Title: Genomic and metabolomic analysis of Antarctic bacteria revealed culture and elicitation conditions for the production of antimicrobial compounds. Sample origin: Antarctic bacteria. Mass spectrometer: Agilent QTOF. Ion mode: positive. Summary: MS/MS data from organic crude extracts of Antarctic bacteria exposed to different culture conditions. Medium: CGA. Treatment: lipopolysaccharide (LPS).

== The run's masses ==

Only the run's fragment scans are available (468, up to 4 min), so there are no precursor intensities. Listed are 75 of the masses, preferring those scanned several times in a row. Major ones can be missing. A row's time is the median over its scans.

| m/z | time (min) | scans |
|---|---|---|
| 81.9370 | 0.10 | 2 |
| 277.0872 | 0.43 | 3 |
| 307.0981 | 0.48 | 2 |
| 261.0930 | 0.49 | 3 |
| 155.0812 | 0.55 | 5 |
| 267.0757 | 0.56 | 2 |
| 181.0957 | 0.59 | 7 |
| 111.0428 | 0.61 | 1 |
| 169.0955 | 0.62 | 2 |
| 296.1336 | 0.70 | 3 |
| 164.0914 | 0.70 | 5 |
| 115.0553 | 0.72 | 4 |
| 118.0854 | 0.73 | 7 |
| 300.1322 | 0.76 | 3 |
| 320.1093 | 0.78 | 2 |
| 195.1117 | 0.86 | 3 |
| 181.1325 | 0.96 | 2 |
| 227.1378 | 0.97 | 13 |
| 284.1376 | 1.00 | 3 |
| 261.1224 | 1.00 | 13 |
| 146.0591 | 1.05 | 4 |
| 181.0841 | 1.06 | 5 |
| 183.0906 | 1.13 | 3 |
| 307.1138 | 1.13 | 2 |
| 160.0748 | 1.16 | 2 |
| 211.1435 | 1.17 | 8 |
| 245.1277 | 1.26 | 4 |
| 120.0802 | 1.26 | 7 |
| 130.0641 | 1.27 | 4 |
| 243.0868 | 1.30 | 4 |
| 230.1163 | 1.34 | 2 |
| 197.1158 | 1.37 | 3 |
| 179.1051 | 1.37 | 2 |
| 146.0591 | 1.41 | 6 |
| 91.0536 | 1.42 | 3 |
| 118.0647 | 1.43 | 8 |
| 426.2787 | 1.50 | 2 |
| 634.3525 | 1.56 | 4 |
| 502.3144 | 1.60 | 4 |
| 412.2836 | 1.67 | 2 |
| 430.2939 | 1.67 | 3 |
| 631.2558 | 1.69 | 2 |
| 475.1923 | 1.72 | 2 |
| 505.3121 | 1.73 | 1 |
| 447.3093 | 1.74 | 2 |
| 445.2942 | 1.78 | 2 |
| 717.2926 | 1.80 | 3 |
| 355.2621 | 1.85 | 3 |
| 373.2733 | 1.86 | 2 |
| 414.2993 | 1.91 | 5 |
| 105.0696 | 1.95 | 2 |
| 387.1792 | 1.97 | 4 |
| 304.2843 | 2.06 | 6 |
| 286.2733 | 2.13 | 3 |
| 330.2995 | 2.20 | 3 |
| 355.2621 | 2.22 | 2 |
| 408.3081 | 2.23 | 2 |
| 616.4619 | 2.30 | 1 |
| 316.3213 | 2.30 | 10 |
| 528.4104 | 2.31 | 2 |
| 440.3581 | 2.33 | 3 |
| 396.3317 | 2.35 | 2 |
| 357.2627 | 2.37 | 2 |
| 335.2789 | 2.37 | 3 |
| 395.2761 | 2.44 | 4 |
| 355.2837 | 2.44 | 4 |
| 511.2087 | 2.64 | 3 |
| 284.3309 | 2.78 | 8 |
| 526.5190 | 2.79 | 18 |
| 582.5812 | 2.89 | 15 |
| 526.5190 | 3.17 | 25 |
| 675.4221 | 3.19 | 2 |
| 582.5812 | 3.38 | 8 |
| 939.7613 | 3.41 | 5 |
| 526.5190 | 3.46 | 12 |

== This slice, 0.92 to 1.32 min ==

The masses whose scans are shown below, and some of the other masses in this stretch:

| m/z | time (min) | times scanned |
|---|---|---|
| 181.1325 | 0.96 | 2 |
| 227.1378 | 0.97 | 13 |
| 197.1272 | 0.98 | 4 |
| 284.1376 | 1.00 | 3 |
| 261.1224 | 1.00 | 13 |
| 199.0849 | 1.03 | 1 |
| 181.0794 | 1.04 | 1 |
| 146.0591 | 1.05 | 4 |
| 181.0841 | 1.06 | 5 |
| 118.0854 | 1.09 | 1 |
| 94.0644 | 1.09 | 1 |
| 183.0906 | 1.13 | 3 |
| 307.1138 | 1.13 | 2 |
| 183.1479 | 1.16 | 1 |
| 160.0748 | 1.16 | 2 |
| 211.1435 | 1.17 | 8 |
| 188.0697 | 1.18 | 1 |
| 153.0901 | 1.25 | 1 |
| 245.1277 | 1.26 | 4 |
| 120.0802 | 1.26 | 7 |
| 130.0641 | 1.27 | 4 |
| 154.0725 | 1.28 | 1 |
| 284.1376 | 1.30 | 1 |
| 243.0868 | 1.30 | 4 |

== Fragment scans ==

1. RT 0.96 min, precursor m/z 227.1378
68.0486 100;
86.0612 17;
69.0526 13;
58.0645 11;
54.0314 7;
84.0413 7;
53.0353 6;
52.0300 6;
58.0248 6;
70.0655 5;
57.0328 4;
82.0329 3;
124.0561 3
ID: Assigned product ions: 86.0612 C4H8NO+, 68.0486 C4H6N+, 58.0645 C3H8N+. Tentatively cyclo(L-Leu-L-4-Hyp), CC(C)CC1NC(=O)C2CC(O)CN2C1=O or a related isomer (C11H18N2O3, [M+H]+). Likely class: Carboxylic acids and derivatives.
Structure candidates for C11H18N2O3 [M+H]+, most likely first:
cyclo(L-Leu-L-4-Hyp), CC(C)CC1NC(=O)C2CC(O)CN2C1=O (0.22)
CC(C)CC1NC(=O)C2C(O)CCN2C1=O (0.06)
CCC(C)C1NC(=O)C2CC(O)CN2C1=O (0.04)
CCC(C)C1NC(=O)C2C(O)CCN2C1=O (0.04)
other (0.64)

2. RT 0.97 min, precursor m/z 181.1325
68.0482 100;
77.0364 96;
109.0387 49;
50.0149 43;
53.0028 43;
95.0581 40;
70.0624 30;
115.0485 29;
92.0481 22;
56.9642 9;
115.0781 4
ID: Ion C10H17N2O+, likely [M+H]+ of C10H16N2O; structure open.
Structure candidates for C10H16N2O [M+H]+, most likely first:
3-propyl-5-[(2S)-pyrrolidin-2-yl]-1,2-oxazole, CCCc1cc(C2CCCN2)on1 (0.11)
5-propan-2-yl-3-pyrrolidin-2-yl-1,2-oxazole, CC(C)c1cc(C2CCCN2)no1 (0.04)
C#CCN1CC(C)C(=NO)CC1C (0.04)
other (0.81)

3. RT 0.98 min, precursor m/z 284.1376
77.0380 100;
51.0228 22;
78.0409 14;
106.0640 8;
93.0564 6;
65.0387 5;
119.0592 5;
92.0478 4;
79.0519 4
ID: Ion C16H18N3O2+, likely [M+H]+ of C16H17N3O2; structure open.
Structure candidates for C16H17N3O2 [M+H]+, most likely first:
CCN(C(=O)ON=C(N)c1ccccc1)c1ccccc1 (in silico) (0.08)
ethyl 2-(N-phenyldiazenylanilino)acetate, CCOC(=O)CN(N=Nc1ccccc1)c1ccccc1 (0.04)
other (0.88)

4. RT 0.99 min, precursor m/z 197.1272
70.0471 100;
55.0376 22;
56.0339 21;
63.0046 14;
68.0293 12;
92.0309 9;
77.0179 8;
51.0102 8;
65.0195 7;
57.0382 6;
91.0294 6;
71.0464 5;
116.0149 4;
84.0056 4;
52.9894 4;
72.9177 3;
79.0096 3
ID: Ion formula probably C10H17N2O2+. A better scan would help confirm this. Some main peaks are unassigned, so the spectrum may be mixed.

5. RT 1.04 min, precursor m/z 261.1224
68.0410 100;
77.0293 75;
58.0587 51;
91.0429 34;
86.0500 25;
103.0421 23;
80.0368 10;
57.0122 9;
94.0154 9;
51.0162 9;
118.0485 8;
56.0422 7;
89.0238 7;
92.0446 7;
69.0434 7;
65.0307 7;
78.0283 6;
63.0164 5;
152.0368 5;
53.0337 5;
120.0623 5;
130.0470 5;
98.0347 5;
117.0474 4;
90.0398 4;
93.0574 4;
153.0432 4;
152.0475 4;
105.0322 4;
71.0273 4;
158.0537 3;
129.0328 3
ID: Ion formula probably C14H17N2O3+. A better scan would help confirm this. Some main peaks are unassigned, so the spectrum may be mixed.

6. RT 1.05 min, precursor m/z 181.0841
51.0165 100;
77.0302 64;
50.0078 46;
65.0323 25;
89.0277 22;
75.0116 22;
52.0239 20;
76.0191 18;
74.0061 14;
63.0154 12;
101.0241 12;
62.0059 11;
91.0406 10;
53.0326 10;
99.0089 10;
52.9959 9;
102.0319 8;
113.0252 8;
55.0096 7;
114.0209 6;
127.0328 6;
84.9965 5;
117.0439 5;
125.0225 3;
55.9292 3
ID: Ion formula probably C10H13O3+. Some main peaks are unassigned, so the spectrum may be mixed.

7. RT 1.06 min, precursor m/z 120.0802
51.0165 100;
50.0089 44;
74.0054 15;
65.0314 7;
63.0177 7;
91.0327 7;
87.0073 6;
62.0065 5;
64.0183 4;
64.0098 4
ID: Ion formula probably C8H10N+. Some main peaks are unassigned, so the spectrum may be mixed.

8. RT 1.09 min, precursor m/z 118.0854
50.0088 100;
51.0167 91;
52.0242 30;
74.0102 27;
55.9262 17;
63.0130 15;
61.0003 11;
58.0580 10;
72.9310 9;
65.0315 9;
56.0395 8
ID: Ion formula C5H12NO2+; adduct and structure open. A better scan would help confirm this. Some main peaks are unassigned, so the spectrum may be mixed.

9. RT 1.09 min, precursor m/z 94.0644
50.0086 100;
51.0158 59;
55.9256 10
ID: Ion formula probably C6H8N+. Some main peaks are unassigned, so the spectrum may be mixed.

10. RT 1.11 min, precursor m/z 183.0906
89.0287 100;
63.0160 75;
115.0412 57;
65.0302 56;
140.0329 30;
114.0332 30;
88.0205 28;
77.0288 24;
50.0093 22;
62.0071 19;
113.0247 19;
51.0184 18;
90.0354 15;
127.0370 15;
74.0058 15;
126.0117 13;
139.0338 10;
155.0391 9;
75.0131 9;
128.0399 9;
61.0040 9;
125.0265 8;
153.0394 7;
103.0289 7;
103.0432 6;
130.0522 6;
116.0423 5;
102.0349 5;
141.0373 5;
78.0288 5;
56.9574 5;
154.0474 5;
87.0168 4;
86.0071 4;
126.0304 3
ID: Ion formula probably C12H11N2+. A better scan would help confirm this. Some main peaks are unassigned, so the spectrum may be mixed.

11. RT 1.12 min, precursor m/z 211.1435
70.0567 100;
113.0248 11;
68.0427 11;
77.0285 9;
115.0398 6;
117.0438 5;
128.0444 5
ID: Ion formula probably C11H19N2O2+. A better scan would help confirm this. Some main peaks are unassigned, so the spectrum may be mixed.

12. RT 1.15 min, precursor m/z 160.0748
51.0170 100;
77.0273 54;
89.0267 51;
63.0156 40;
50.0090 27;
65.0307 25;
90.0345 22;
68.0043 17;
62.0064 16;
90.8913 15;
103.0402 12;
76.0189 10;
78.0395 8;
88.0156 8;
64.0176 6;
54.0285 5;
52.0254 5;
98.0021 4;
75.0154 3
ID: Ion formula probably C10H10NO+. Some main peaks are unassigned, so the spectrum may be mixed.

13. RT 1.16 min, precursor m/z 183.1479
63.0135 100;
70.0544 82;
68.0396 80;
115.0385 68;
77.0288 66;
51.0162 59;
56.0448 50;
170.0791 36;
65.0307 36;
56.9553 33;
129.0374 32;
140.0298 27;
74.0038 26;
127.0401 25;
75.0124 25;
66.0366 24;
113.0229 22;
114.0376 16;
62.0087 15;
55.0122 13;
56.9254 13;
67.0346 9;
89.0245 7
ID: Ion formula probably C10H19N2O+. A better scan would help confirm this. Some main peaks are unassigned, so the spectrum may be mixed.

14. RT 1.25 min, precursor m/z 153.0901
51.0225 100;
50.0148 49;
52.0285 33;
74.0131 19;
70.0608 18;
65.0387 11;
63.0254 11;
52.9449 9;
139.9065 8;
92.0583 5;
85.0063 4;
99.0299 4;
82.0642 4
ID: Ion C9H13O2+, likely [M+H]+ of C9H12O2; structure open. A better scan would help confirm this.
Structure candidates for C9H12O2 [M+H]+, most likely first:
Cumene hydroperoxide, CC(C)(OO)c1ccccc1 (0.23)
2-ethenyl-5-(ethoxymethyl)furan, C=Cc1ccc(COCC)o1 (0.06)
4,5,6,7-tetrahydro-1H-indene-4,7-diol, OC1CCC(O)C2=C1C=CC2 (0.03)
other (0.68)

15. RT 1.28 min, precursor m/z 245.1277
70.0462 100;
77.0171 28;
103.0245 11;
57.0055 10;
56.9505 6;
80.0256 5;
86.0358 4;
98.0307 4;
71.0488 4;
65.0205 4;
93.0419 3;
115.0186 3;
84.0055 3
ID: Ion formula probably C14H17N2O2+. A better scan would help confirm this. Some main peaks are unassigned, so the spectrum may be mixed.

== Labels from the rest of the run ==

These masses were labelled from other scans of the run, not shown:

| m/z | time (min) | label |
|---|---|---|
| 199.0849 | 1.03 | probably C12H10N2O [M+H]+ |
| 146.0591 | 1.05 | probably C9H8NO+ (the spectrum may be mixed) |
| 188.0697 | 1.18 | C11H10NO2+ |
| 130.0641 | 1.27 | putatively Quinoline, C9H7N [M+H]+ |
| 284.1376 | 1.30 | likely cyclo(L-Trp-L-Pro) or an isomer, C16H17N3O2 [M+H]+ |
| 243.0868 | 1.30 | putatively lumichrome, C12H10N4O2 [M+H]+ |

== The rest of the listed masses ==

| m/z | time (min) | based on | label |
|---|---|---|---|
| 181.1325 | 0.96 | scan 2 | probably C10H16N2O [M+H]+ |
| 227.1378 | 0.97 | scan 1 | tentatively cyclo(L-Leu-L-4-Hyp) or an isomer, C11H18N2O3 [M+H]+ |
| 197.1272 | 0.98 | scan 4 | tentatively C10H17N2O2+ (the spectrum may be mixed) |
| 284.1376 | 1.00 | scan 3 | probably C16H17N3O2 [M+H]+ |
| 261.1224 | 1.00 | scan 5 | tentatively C14H17N2O3+ (the spectrum may be mixed) |
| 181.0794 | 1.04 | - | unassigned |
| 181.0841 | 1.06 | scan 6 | tentatively C10H13O3+ (the spectrum may be mixed) |
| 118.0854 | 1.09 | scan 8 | probably C5H12NO2+ (the spectrum may be mixed) |
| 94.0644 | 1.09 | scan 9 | tentatively C6H8N+ (the spectrum may be mixed) |
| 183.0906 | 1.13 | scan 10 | tentatively C12H11N2+ (the spectrum may be mixed) |
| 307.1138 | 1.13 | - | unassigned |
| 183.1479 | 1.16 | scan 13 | tentatively C10H19N2O+ (the spectrum may be mixed) |
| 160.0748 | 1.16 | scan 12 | tentatively C10H10NO+ (the spectrum may be mixed) |
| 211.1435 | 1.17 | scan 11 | tentatively C11H19N2O2+ (the spectrum may be mixed) |
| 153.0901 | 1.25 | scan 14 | probably C9H12O2 [M+H]+ |
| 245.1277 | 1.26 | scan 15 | tentatively C14H17N2O2+ (the spectrum may be mixed) |
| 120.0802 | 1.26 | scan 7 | tentatively C8H10N+ (the spectrum may be mixed) |
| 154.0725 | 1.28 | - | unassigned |